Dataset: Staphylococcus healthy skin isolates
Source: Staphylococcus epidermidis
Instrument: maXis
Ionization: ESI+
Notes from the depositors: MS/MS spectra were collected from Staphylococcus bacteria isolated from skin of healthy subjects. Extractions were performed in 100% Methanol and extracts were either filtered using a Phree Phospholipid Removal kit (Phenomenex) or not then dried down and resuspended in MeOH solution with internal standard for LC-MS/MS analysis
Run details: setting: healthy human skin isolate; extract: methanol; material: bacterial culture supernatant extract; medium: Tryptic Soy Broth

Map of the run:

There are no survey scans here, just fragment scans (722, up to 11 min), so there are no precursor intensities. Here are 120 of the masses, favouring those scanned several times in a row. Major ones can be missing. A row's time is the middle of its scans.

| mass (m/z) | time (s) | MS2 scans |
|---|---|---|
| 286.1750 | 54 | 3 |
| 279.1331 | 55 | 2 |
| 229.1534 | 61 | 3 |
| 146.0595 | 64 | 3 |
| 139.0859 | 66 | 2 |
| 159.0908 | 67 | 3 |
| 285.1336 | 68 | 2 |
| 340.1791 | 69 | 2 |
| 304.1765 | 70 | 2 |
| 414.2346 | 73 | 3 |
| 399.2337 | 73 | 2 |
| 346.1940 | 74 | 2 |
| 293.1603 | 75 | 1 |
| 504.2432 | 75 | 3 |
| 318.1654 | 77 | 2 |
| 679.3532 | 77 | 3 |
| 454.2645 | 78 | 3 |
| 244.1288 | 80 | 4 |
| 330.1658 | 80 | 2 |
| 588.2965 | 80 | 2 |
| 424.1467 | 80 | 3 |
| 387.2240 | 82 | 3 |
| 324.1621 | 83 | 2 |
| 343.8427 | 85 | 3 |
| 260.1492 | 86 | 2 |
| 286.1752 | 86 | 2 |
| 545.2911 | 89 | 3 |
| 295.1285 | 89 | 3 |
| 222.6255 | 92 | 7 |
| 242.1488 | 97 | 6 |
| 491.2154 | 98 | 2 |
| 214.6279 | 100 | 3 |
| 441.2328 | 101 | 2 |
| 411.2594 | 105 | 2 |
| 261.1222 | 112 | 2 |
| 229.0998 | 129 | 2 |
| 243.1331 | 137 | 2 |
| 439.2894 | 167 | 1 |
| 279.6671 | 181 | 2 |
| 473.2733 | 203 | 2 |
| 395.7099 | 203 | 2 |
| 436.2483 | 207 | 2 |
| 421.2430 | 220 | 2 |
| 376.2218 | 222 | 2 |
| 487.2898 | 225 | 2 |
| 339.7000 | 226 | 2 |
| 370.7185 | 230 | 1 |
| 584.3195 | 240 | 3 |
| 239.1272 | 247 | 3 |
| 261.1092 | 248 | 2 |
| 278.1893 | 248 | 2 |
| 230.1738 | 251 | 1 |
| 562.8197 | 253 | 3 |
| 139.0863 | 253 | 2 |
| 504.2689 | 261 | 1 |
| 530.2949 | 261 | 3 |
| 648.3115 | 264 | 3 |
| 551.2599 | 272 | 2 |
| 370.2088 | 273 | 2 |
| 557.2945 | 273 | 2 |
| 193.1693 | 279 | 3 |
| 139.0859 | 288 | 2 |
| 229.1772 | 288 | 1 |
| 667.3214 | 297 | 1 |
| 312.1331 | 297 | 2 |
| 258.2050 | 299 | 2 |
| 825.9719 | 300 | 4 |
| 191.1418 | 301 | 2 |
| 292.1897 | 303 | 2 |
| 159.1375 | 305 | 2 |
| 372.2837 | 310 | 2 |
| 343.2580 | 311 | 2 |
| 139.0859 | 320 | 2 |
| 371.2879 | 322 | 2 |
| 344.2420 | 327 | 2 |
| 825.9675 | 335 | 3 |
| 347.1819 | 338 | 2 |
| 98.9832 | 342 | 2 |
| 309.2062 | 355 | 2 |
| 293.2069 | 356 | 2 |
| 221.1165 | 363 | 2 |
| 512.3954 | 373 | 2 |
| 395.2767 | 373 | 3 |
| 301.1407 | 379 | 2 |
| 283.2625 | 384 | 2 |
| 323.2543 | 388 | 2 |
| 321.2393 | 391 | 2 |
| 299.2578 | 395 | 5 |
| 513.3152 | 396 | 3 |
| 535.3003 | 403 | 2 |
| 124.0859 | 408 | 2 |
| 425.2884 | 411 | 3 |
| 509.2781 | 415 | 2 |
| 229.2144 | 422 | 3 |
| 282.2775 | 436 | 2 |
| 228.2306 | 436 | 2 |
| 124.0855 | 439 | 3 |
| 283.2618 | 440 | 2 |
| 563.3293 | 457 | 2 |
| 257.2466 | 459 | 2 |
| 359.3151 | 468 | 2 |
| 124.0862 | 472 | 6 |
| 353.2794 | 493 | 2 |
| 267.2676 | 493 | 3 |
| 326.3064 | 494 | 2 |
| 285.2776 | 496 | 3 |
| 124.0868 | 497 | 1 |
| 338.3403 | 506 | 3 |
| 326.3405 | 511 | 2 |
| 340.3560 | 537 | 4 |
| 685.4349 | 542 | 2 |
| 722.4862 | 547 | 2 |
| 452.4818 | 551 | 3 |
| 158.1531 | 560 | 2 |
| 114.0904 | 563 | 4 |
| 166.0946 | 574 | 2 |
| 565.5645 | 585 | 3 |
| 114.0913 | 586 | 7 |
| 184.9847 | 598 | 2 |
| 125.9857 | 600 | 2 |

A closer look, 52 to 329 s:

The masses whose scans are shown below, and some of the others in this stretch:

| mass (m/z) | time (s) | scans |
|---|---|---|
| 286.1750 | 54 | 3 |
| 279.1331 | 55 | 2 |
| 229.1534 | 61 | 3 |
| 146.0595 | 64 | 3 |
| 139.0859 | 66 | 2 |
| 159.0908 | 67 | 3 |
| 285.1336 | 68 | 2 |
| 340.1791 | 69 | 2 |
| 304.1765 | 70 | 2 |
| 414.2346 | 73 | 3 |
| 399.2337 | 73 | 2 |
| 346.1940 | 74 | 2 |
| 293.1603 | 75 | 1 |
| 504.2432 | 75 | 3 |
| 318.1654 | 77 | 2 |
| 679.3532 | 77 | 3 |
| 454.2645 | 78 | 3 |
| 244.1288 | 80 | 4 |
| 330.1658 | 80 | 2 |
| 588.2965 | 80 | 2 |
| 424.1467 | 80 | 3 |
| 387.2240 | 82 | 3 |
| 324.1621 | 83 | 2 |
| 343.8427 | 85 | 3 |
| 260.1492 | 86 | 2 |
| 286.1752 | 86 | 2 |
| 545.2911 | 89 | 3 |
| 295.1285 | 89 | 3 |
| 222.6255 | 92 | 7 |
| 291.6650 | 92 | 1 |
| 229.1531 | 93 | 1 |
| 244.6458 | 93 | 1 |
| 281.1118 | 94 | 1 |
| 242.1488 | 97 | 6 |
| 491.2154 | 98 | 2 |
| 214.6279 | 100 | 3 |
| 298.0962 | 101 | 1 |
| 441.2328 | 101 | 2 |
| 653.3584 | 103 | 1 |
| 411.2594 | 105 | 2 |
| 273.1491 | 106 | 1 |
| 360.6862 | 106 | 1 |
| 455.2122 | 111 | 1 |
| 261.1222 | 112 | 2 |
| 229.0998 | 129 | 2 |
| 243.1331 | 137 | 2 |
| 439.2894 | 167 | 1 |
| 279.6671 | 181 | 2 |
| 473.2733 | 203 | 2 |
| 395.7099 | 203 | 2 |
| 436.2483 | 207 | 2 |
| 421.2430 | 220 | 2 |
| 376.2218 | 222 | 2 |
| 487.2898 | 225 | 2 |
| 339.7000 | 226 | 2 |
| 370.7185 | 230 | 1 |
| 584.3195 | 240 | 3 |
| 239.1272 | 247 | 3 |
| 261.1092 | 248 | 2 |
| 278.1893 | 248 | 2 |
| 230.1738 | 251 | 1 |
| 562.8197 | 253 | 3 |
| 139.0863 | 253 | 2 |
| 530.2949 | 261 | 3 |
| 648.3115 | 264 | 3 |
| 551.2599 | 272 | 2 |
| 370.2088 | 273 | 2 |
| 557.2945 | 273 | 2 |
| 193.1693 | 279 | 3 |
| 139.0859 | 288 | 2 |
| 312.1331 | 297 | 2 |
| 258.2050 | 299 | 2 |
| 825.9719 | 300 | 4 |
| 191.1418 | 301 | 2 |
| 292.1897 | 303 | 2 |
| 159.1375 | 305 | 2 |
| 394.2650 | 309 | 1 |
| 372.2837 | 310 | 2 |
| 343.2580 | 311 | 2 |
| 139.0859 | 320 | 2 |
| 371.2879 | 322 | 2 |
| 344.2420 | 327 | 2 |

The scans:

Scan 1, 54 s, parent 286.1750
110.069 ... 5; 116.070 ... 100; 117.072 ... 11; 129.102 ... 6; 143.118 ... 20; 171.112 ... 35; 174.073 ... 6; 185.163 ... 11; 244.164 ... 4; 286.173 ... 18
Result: Ion C13H24N3O4+, likely [M+H]+ of C13H23N3O4; structure open. Confidence 0.95.
Structure candidates for C13H23N3O4 [M+H]+, most likely first:
- 0.05 Ala-Val-Pro, CC(N)C(=O)NC(C(=O)N1CCCC1C(=O)O)C(C)C
- 0.05 CC(C)CC(N)C(=O)NCC(=O)N1CCCC1C(=O)O
- 0.04 Gly-Leu-Pro, CC(C)CC(NC(=O)CN)C(=O)N1CCCC1C(=O)O
- 0.86 not listed
Peaks:
- 110.069 C5H8N3+
- 116.070 C5H10NO2+
- 129.102 C6H13N2O+
- 143.118 C7H15N2O+
- 171.112 C8H15N2O2+
- 185.163 C10H21N2O+
- 286.173 C13H24N3O4+ (precursor)

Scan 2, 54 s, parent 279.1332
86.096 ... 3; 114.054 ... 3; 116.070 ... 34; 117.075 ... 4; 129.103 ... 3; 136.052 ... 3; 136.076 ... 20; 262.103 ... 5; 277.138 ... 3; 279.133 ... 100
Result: Tentative: tyrosyl-proline (C14H18N2O4, [M+H]+), NC(Cc1ccc(O)cc1)C(=O)N1CCCC1C(=O)O, or a close isomer.
Peaks:
- 86.096 C5H12N+
- 114.054 C5H8NO2+
- 116.070 C5H10NO2+
- 136.076 C8H10NO+
- 279.133 C14H19N2O4+ (precursor)

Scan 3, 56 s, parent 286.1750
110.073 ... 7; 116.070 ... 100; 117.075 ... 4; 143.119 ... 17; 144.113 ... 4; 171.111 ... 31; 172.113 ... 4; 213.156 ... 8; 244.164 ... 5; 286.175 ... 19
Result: Ion C13H24N3O4+, likely [M+H]+ of C13H23N3O4; structure open. Confidence 0.95.
Structure candidates for C13H23N3O4 [M+H]+, most likely first:
- 0.05 Ala-Val-Pro, CC(N)C(=O)NC(C(=O)N1CCCC1C(=O)O)C(C)C
- 0.05 CC(C)CC(N)C(=O)NCC(=O)N1CCCC1C(=O)O
- 0.04 Gly-Leu-Pro, CC(C)CC(NC(=O)CN)C(=O)N1CCCC1C(=O)O
- 0.86 not listed
Peaks:
- 116.070 C5H10NO2+
- 143.119 C7H15N2O+
- 171.111 C8H15N2O2+
- 244.164 C11H22N3O3+
- 286.175 C13H24N3O4+ (precursor)

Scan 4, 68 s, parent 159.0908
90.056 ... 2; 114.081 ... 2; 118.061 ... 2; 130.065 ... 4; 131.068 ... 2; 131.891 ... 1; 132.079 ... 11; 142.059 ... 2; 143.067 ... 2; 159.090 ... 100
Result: Ion C10H11N2+, likely [M+H]+ of C10H10N2; structure open. Confidence 0.99.
Structure candidates for C10H10N2 [M+H]+, most likely first:
- 0.38 1,5-Naphthalenediamine, Nc1cccc2c(N)cccc12
- 0.04 Nicotyrine, Cn1cccc1-c1cccnc1
- 0.58 not listed
Peaks:
- 130.065 C9H8N+
- 132.079 C9H10N+
- 159.090 C10H11N2+ (precursor)

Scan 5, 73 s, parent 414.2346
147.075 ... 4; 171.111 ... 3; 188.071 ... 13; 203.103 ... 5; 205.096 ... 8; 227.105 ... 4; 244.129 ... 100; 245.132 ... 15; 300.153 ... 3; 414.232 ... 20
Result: Ion C18H32N5O6+, likely [M+H]+ of C18H31N5O6; structure open. Confidence 0.96. Likely class: Polypeptides.
Structure candidates for C18H31N5O6 [M+H]+, most likely first:
- 0.06 CC(N)C(=O)NC(C(=O)N1CCCC1C(=O)NC(CCC(N)=O)C(=O)O)C(C)C (in silico)
- 0.06 CCC(C)C(NC(=O)CN)C(=O)N1CCCC1C(=O)NC(CCC(N)=O)C(=O)O (in silico)
- 0.04 CC(C)CC(NC(=O)CN)C(=O)N1CCCC1C(=O)NC(CCC(N)=O)C(=O)O (in silico)
- 0.84 not listed
Peaks:
- 188.071 C11H10NO2+
- 203.103 C8H15N2O4+
- 205.096 C11H13N2O2+
- 244.129 C10H18N3O4+

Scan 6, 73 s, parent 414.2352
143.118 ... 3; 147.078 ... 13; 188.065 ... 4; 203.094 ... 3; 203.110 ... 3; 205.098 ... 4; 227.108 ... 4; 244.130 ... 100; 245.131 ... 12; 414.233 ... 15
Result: Ion C18H32N5O6+, likely [M+H]+ of C18H31N5O6; structure open. Confidence 0.95.
Structure candidates for C18H31N5O6 [M+H]+, most likely first:
- 0.15 CCC(C)C(NC(=O)CN)C(=O)N1CCCC1C(=O)NC(CCC(N)=O)C(=O)O (in silico)
- 0.06 CC(C)CC(NC(=O)CN)C(=O)N1CCCC1C(=O)NC(CCC(N)=O)C(=O)O (in silico)
- 0.79 not listed
Peaks:
- 147.078 C5H11N2O3+
- 205.098 C11H13N2O2+
- 227.108 C15H15O2+
- 244.130 C10H18N3O4+
- 414.233 C18H32N5O6+ (precursor)

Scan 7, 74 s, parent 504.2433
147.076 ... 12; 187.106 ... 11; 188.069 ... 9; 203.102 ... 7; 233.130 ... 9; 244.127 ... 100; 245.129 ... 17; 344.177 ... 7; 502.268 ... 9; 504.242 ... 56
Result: Ion C24H34N5O7+, likely [M+H]+ of C24H33N5O7; structure open. Confidence 0.91.
Structure candidates for C24H33N5O7 [M+H]+, most likely first:
- 0.16 NC(=O)CCC(NC(=O)C1CCCN1C(=O)C(Cc1ccc(O)cc1)NC(=O)C1CCCN1)C(=O)O (in silico)
- 0.03 NC(=O)CCC(NC(=O)C1CCCN1C(=O)C1CCCN1C(=O)C(N)Cc1ccc(O)cc1)C(=O)O (in silico)
- 0.81 not listed
Peaks:
- 147.076 C5H11N2O3+
- 203.102 C8H15N2O4+
- 344.177 C22H22N3O+
- 504.242 C24H34N5O7+ (precursor)

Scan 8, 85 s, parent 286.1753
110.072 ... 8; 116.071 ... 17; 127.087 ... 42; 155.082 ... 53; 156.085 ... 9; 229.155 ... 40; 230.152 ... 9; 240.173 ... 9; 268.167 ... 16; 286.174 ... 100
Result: Ion C13H24N3O4+, likely [M+H]+ of C13H23N3O4; structure open. Confidence 0.96.
Structure candidates for C13H23N3O4 [M+H]+, most likely first:
- 0.23 Gly-Pro-Leu, CC(C)CC(NC(=O)C1CCCN1C(=O)CN)C(=O)O
- 0.22 Gly-Pro-Ile, CCC(C)C(NC(=O)C1CCCN1C(=O)CN)C(=O)O
- 0.55 not listed
Peaks:
- 110.072 C5H8N3+
- 116.071 C5H10NO2+
- 127.087 C6H11N2O+
- 155.082 C7H11N2O2+
- 229.155 C11H21N2O3+
- 230.152 C10H20N3O3+
- 268.167 C13H22N3O3+
- 286.174 C13H24N3O4+ (precursor)

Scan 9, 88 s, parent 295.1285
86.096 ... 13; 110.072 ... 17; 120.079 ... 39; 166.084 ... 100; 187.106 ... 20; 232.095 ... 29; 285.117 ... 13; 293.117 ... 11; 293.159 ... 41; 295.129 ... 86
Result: Glutamylphenylalanine, NC(CCC(=O)NC(Cc1ccccc1)C(=O)O)C(=O)O; C14H18N2O5, [M+H]+. No standard was run. Confidence 0.95.
Structure candidates for C14H18N2O5 [M+H]+, most likely first:
- 0.95 Glutamylphenylalanine, NC(CCC(=O)NC(Cc1ccccc1)C(=O)O)C(=O)O
- 0.05 not listed
Peaks:
- 86.096 C5H12N+
- 120.079 C8H10N+ phenylalanine immonium
- 166.084 C9H12NO2+ from *NC(Cc1ccccc1)C(=O)O
- 187.106 C8H15N2O3+
- 232.095 C13H14NO3+
- 295.129 C14H19N2O5+ (precursor)

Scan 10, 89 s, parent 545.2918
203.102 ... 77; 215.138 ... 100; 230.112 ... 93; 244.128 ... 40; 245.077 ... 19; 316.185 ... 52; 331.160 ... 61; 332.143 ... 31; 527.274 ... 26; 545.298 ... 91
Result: Ion C23H41N6O9+, likely [M+H]+ of C23H40N6O9; structure open. Confidence 0.96.
Structure candidates for C23H40N6O9 [M+H]+, most likely first:
- 0.11 CC(C)C(NC(=O)C1CCCN1C(=O)C(NC(=O)C(CCC(N)=O)NC(=O)C(N)C(C)O)C(C)O)C(=O)O (in silico)
- 0.09 CCC(C)C(N)C(=O)NC(C(=O)NC(C(=O)NC(CC(N)=O)C(=O)N1CCCC1C(=O)O)C(C)O)C(C)O
- 0.80 not listed
Peaks:
- 215.138 C10H19N2O3+
- 244.128 C10H18N3O4+

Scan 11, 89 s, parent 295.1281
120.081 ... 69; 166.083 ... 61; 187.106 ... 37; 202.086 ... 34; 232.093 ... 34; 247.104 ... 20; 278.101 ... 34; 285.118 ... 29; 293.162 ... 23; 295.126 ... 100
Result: Tentatively Glutamylphenylalanine, NC(CCC(=O)NC(Cc1ccccc1)C(=O)O)C(=O)O (C14H18N2O5, [M+H]+).

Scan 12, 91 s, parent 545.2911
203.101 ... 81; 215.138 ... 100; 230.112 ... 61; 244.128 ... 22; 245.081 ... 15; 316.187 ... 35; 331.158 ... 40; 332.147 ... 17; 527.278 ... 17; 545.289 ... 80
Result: Ion C23H41N6O9+, likely [M+H]+ of C23H40N6O9; structure open. Confidence 0.96.
Structure candidates for C23H40N6O9 [M+H]+, most likely first:
- 0.11 CC(C)C(NC(=O)C1CCCN1C(=O)C(NC(=O)C(CCC(N)=O)NC(=O)C(N)C(C)O)C(C)O)C(=O)O (in silico)
- 0.09 CCC(C)C(N)C(=O)NC(C(=O)NC(C(=O)NC(CC(N)=O)C(=O)N1CCCC1C(=O)O)C(C)O)C(C)O
- 0.80 not listed
Peaks:
- 215.138 C10H19N2O3+
- 230.112 C9H16N3O4+
- 244.128 C10H18N3O4+
- 332.147 C13H22N3O7+
- 527.278 C23H39N6O8+
- 545.289 C23H41N6O9+ (precursor)

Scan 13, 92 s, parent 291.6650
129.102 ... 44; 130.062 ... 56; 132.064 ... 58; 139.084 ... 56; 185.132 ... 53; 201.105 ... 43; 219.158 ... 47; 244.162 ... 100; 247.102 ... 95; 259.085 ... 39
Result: No formula scored well. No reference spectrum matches.

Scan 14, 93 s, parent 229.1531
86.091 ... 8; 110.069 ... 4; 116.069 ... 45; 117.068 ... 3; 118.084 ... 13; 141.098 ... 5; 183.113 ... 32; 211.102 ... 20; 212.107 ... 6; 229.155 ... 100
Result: Best ion formula, uncertain: C11H21N2O3+. Confidence 0.69.
Structure candidates for C11H20N2O3 [M+H]+, most likely first:
- 0.12 H-Ile-Pro-OH, CCC(C)C(N)C(=O)N1CCCC1C(=O)O
- 0.11 Leucylproline, CC(C)CC(N)C(=O)N1CCCC1C(=O)O
- 0.77 not listed
Peaks:
- 116.069 C5H10NO2+
- 117.068 C9H9+
- 183.113 C9H15N2O2+
- 229.155 C11H21N2O3+ (precursor)

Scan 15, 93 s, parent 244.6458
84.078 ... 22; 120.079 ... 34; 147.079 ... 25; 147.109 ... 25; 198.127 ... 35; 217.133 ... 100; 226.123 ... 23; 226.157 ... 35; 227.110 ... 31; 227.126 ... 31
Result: No formula scored well. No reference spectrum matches.

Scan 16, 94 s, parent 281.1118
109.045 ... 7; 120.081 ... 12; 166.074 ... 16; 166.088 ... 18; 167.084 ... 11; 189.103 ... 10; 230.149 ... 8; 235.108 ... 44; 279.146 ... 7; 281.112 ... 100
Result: Likely Asp-Phe, NC(CC(=O)O)C(=O)NC(Cc1ccccc1)C(=O)O or a close isomer (C13H16N2O5, [M+H]+). This scan alone may not settle the call. Confidence 0.81.
Structure candidates for C13H16N2O5 [M+H]+, most likely first:
- 0.29 Asp-Phe, NC(CC(=O)O)C(=O)NC(Cc1ccccc1)C(=O)O
- 0.19 beta-aspartyl-phenylalanine, NC(CC(=O)NC(Cc1ccccc1)C(=O)O)C(=O)O
- 0.15 H-phe-asp-oh, NC(Cc1ccccc1)C(=O)NC(CC(=O)O)C(=O)O
- 0.37 not listed
Peaks:
- 120.081 C8H10N+
- 189.103 C11H13N2O+
- 235.108 C12H15N2O3+
- 281.112 C13H17N2O5+ (precursor)

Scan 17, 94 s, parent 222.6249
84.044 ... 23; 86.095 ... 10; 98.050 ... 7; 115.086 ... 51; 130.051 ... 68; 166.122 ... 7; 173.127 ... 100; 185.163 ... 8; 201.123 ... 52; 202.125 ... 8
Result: No formula scored well. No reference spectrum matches.

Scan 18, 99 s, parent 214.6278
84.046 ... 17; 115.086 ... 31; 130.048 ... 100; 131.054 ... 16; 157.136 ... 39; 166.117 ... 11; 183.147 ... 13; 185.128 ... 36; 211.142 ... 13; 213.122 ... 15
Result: No formula scored well. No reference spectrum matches.

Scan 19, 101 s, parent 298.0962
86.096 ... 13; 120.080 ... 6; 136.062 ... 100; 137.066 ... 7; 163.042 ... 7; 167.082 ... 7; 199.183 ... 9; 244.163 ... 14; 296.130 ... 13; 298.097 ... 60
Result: Tentatively 5'-methylthioadenosine, CSCC1OC(n2cnc3c(N)ncnc32)C(O)C1O (C11H15N5O3S, [M+H]+). This scan alone may not settle the call. Confidence 0.53.
Structure candidates for C11H15N5O3S [M+H]+, most likely first:
- 0.53 5'-methylthioadenosine, CSCC1OC(n2cnc3c(N)ncnc32)C(O)C1O
- 0.09 CSC1C(O)C(CO)OC1n1cnc2c(N)ncnc21
- 0.04 CC1(n2cnc3c(N)ncnc32)OC(CO)C(O)C1S
- 0.34 not listed
Peaks:
- 86.096 C5H12N+
- 120.080 C8H10N+
- 136.062 C5H6N5+
- 163.042 C6H11O3S+
- 167.082 C8H11N2O2+
- 298.097 C11H16N5O3S+ (precursor)

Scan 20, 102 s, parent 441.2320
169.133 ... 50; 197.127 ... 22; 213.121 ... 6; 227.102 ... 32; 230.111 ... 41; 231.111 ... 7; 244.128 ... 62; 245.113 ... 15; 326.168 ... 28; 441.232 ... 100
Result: Ion C20H33N4O7+, likely [M+H]+ of C20H32N4O7; structure open. Confidence 0.80.
Structure candidates for C20H32N4O7 [M+H]+, most likely first:
- 0.11 CC(C)C(NC(=O)C1CCCN1)C(=O)NC(CCC(=O)O)C(=O)N1CCCC1C(=O)O (in silico)
- 0.89 not listed
Peaks:
- 169.133 C9H17N2O+
- 197.127 C10H17N2O2+
- 227.102 C10H15N2O4+
- 230.111 C9H16N3O4+
- 244.128 C10H18N3O4+
- 245.113 C10H17N2O5+
- 326.168 C15H24N3O5+
- 441.232 C20H33N4O7+ (precursor)

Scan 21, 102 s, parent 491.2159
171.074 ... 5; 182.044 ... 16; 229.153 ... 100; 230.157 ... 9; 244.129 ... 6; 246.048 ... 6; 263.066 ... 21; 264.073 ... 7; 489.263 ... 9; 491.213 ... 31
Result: Ion C20H35N4O8S+, likely [M+H]+ of C20H34N4O8S; structure open. Confidence 0.93.
Structure candidates for C20H34N4O8S [M+H]+, most likely first:
- 0.06 CC(C)CC(NC(=O)C1CCCN1C(=O)C(CC(=O)O)NC(=O)C(N)CCS(C)=O)C(=O)O (in silico)
- 0.05 CCC(C)C(NC(=O)C1CCCN1C(=O)C(CCS(C)=O)NC(=O)C(N)CC(=O)O)C(=O)O (in silico)
- 0.89 not listed
Peaks:
- 171.074 C7H11N2O3+
- 182.044 C8H8NO4+
- 229.153 C11H21N2O3+
- 244.129 C10H18N3O4+
- 491.213 C20H35N4O8S+ (precursor)

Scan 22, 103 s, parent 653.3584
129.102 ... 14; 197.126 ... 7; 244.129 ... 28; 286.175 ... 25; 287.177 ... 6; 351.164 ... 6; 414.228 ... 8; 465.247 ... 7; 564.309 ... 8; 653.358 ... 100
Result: Ion C29H49N8O9+, likely [M+H]+ of C29H48N8O9; structure open. This scan alone may not settle the call. Confidence 0.82.
Peaks:
- 129.102 C6H13N2O+
- 564.309 C26H42N7O7+
- 653.358 C29H49N8O9+ (precursor)

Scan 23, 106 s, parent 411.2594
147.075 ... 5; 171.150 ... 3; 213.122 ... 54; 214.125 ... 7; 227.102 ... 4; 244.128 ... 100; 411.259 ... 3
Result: Likely CC(C)C(N)C(=O)NC(C(=O)N1CCCC1C(=O)N1CCCC1C(=O)O)C(C)C or a close isomer (C20H34N4O5, [M+H]+). Confidence 0.74. Likely class: Polypeptides.
Peaks:
- 147.075 C5H11N2O3+
- 213.122 C10H17N2O3+
- 227.102 C10H15N2O4+
- 244.128 C10H18N3O4+
- 411.259 C20H35N4O5+ (precursor)

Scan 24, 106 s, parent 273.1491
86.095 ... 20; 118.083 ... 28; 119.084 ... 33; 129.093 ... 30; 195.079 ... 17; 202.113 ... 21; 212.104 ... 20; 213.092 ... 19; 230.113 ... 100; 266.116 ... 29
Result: Small ions: 86.095 C5H12N+. No formula scored well. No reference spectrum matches.

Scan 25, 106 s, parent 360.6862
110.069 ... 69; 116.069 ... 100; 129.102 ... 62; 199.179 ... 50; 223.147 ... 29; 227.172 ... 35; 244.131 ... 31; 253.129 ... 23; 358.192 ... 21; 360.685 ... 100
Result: Small ions: 116.069 C5H10NO2+. No formula scored well. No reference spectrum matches.

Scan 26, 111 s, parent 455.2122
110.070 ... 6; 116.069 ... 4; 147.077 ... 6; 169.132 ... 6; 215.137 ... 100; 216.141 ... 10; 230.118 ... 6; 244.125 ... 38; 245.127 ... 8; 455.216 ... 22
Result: Ion C20H31N4O8+, likely [M+H]+ of C20H30N4O8; structure open. This scan alone may not settle the call. Confidence 0.86.
Structure candidates for C20H30N4O8 [M+H]+, most likely first:
- 0.13 CC(C)C(NC(=O)C1CCCN1C(=O)C(CCC(=O)O)NC(=O)C1CCC(=O)N1)C(=O)O (in silico)
- 0.87 not listed
Peaks:
- 110.070 C5H8N3+
- 147.077 C5H11N2O3+
- 169.132 C9H17N2O+
- 215.137 C10H19N2O3+
- 230.118 C14H16NO2+
- 455.216 C20H31N4O8+ (precursor)

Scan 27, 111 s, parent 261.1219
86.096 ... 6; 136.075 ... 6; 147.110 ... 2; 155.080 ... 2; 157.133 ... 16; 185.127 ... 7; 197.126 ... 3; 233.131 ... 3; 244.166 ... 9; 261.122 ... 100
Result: The ion is C14H17N2O3+.

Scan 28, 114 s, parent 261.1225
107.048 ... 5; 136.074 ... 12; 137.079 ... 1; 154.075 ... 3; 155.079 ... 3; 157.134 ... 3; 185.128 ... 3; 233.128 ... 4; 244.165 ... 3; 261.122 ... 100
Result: cyclo(tyrosyl-prolyl), O=C1NC(Cc2ccc(O)cc2)C(=O)N2CCCC12 or a close isomer (C14H16N2O3, [M+H]+). Confidence 0.93.
Peaks:
- 107.048 C7H7O+
- 136.074 C8H10NO+
- 233.128 C13H17N2O2+
- 261.122 C14H17N2O3+ (precursor)

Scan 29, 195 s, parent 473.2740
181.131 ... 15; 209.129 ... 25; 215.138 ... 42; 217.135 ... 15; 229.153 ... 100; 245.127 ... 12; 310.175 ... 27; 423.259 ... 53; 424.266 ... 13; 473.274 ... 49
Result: Ion C25H37N4O5+, likely [M+H]+ of C25H36N4O5; structure open. Confidence 0.95. Likely class: Polypeptides.
Structure candidates for C25H36N4O5 [M+H]+, most likely first:
- 0.06 CCC(C)C(NC(=O)C1CCCN1C(=O)C(Cc1ccccc1)NC(=O)C1CCCN1)C(=O)O (in silico)
- 0.03 CC(C)CC(NC(=O)C1CCCN1C(=O)C(Cc1ccccc1)NC(=O)C1CCCN1)C(=O)O (in silico)
- 0.03 CCC(C)C(NC(=O)C1CCCN1C(=O)C1CCCN1C(=O)C(N)Cc1ccccc1)C(=O)O (in silico)
- 0.88 not listed
Peaks:
- 181.131 C5H17N4O3+
- 209.129 C11H17N2O2+
- 215.138 C10H19N2O3+
- 217.135 C13H17N2O+
- 229.153 C11H21N2O3+
- 245.127 C14H17N2O2+
- 310.175 C15H24N3O4+
- 423.259 C21H35N4O5+
- 473.274 C25H37N4O5+ (precursor)

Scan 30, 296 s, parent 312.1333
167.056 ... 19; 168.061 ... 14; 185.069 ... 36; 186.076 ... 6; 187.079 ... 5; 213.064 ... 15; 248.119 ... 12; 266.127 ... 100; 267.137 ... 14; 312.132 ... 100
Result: Ion C17H18N3O3+, likely [M+H]+ of C17H17N3O3; structure open. Confidence 0.93.
Structure candidates for C17H17N3O3 [M+H]+, most likely first:
- 0.31 CC(C)C(NC(=O)c1cc2c(cn1)[nH]c1ccccc12)C(=O)O
- 0.09 CC(C)C(NC(=O)c1nccc2c1[nH]c1ccccc12)C(=O)O (in silico)
- 0.60 not listed
Peaks:
- 185.069 C11H9N2O+
- 213.064 C12H9N2O2+
- 248.119 C16H14N3+
- 266.127 C16H16N3O+
- 312.132 C17H18N3O3+ (precursor)

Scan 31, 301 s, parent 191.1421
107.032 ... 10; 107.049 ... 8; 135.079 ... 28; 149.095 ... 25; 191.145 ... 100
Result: The ion is C13H19O+. Confidence 1.00.
Peaks:
- 107.049 C7H7O+
- 135.079 C9H11O+
- 149.095 C10H13O+
- 191.145 C13H19O+ (precursor)

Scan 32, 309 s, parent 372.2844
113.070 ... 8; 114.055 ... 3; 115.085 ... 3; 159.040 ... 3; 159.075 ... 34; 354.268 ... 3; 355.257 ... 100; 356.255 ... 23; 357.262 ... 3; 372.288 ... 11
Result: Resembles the [M+H]+ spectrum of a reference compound (CCCCCCCC(C)NC(CCCNC(N)=O)C(=O)O, m/z 302.2438); the precursor differs by +C4H6O. Ion C19H38N3O4+, neutral C19H37N3O4. The scaffold is a hypothesis.
Peaks:
- 113.070 C5H9N2O+
- 114.055 C5H8NO2+
- 115.085 C5H11N2O+
- 159.075 C6H11N2O3+
- 355.257 C19H35N2O4+
- 372.288 C19H38N3O4+ (precursor)

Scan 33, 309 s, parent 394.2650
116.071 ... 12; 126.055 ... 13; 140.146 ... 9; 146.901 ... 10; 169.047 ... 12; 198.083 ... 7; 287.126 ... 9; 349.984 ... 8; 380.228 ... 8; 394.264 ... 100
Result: Appears at about the same time as scan 32, and the two masses fit one molecule, C19H37N3O4, as [M+H]+ there and [M+Na]+ here. So this ion is probably C19H37N3NaO4+.
Peaks:
- 116.071 C5H10NO2+
- 126.055 C6H8NO2+
- 198.083 C6H13N3NaO3+
- 394.264 C19H37N3NaO4+ (precursor)

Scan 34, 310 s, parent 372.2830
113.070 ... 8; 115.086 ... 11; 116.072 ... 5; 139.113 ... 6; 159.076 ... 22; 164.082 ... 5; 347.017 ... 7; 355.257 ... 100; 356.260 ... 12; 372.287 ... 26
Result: Ion C19H38N3O4+, likely [M+H]+ of C19H37N3O4; structure open. Confidence 0.92.
Peaks:
- 113.070 C5H9N2O+
- 115.086 C5H11N2O+
- 116.072 C5H10NO2+
- 139.113 C9H15O+
- 159.076 C6H11N2O3+
- 164.082 C8H10N3O+
- 355.257 C19H35N2O4+
- 372.287 C19H38N3O4+ (precursor)

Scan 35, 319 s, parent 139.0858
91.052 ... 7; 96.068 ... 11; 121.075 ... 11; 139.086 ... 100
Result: Ion C7H11N2O+, likely [M+H]+ of C7H10N2O; structure open. Confidence 0.92.
Structure candidates for C7H10N2O [M+H]+, most likely first:
- 0.26 1-(5-methylidene-1,2-dihydropyrazol-3-yl)propan-2-one, C=C1C=C(CC(C)=O)NN1
- 0.04 N-(3,4-dimethyl-1H-pyrrol-2-yl)formamide, Cc1c[nH]c(NC=O)c1C
- 0.03 1-(1,2-dihydropyrazin-6-yl)propan-1-one, CCC(=O)C1=CN=CCN1
- 0.67 not listed
Peaks:
- 121.075 C7H9N2+
- 139.086 C7H11N2O+ (precursor)

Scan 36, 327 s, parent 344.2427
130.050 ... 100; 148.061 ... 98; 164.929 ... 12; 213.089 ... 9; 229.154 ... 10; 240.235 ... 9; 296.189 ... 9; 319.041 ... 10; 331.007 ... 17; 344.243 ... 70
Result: Ion C18H34NO5+, likely [M+H]+ of C18H33NO5; structure open. Confidence 0.92. Likely class: Carboxylic acids and derivatives.
Peaks:
- 130.050 C5H8NO3+
- 148.061 C5H10NO4+
- 296.189 C16H26NO4+
- 344.243 C18H34NO5+ (precursor)

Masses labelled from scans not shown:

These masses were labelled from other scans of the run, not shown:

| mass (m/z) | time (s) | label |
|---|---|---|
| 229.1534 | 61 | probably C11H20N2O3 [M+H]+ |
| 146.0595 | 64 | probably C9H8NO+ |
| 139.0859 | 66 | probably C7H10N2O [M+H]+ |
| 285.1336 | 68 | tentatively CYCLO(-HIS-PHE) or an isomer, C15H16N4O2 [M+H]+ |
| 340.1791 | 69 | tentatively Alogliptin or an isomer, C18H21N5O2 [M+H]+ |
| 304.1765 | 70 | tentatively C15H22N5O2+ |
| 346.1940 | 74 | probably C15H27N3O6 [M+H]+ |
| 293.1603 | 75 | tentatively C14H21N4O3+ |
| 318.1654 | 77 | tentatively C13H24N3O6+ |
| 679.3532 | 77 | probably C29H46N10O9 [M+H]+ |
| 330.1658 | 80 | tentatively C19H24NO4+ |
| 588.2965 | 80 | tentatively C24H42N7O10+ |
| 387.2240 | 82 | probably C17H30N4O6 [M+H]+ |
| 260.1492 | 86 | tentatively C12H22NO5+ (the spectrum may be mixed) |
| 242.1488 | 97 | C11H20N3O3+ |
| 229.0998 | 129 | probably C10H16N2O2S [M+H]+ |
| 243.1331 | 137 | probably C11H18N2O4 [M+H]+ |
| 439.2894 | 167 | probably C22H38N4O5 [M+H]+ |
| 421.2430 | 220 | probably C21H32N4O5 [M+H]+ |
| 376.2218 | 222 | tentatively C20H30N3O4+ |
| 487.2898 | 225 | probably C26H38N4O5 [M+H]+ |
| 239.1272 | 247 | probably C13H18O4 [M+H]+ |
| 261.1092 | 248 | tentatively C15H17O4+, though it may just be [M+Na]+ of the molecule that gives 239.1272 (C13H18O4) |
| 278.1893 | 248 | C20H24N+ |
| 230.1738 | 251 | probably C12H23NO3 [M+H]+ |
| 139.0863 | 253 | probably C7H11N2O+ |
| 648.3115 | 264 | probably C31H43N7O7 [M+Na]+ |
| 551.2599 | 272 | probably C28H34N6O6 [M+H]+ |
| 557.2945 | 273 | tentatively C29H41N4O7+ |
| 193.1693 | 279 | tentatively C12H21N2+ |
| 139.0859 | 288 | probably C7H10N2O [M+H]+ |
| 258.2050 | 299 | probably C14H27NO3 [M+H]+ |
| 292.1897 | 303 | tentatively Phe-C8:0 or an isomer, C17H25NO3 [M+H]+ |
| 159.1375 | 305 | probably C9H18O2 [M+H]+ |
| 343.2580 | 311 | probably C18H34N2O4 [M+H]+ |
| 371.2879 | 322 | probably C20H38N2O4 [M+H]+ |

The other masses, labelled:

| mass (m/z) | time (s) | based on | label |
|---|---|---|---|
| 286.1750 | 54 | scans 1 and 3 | probably C13H23N3O4 [M+H]+ |
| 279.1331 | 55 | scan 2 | tentatively tyrosyl-proline or an isomer, C14H18N2O4 [M+H]+ |
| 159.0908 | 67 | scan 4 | probably C10H10N2 [M+H]+ |
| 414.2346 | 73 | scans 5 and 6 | probably C18H31N5O6 [M+H]+ |
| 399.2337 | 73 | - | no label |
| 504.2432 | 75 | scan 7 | probably C24H33N5O7 [M+H]+ |
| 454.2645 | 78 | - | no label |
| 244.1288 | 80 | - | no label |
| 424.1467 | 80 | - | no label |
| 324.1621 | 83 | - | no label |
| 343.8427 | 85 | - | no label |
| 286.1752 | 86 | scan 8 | probably C13H23N3O4 [M+H]+ |
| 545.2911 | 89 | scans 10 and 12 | probably C23H40N6O9 [M+H]+ |
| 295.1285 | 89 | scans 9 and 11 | Glutamylphenylalanine, C14H18N2O5 [M+H]+ |
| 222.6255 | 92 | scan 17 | no label |
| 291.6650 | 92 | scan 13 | no label |
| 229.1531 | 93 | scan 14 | tentatively C11H21N2O3+ |
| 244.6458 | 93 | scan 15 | no label |
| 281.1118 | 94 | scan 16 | likely Asp-Phe or an isomer, C13H16N2O5 [M+H]+ |
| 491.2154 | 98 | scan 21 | probably C20H34N4O8S [M+H]+ |
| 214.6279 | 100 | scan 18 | no label |
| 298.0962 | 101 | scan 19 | tentatively 5'-methylthioadenosine, C11H15N5O3S [M+H]+ |
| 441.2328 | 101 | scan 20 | probably C20H32N4O7 [M+H]+ |
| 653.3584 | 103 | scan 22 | probably C29H48N8O9 [M+H]+ |
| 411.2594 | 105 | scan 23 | likely CC(C)C(N)C(=O)NC(C(=O)N1CCCC1C(=O)N1CCCC1C(=O)O)C(C)C or an isomer, C20H34N4O5 [M+H]+ |
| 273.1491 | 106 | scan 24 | no label |
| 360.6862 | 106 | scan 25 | no label |
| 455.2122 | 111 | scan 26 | probably C20H30N4O8 [M+H]+ |
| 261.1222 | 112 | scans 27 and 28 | cyclo(tyrosyl-prolyl) or an isomer, C14H16N2O3 [M+H]+ |
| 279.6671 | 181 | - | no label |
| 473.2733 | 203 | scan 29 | probably C25H36N4O5 [M+H]+ |
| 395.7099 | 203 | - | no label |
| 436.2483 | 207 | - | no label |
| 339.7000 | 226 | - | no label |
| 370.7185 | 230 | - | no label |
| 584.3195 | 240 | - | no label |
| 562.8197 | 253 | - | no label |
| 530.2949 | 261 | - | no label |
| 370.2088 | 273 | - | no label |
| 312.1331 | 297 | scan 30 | probably C17H17N3O3 [M+H]+ |
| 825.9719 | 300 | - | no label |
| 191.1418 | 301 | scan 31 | C13H19O+ |
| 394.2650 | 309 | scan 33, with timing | probably [M+Na]+ of the molecule that gives 372.2837 (C19H37N3O4) |
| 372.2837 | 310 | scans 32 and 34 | probably C19H37N3O4 [M+H]+ |
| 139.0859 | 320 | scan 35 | probably C7H10N2O [M+H]+ |
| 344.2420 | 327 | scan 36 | probably C18H33NO5 [M+H]+ |

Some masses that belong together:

- At 310 s, 2 masses probably come from one molecule, C19H37N3O4: 372.2837 [M+H]+ and 394.2650 [M+Na]+.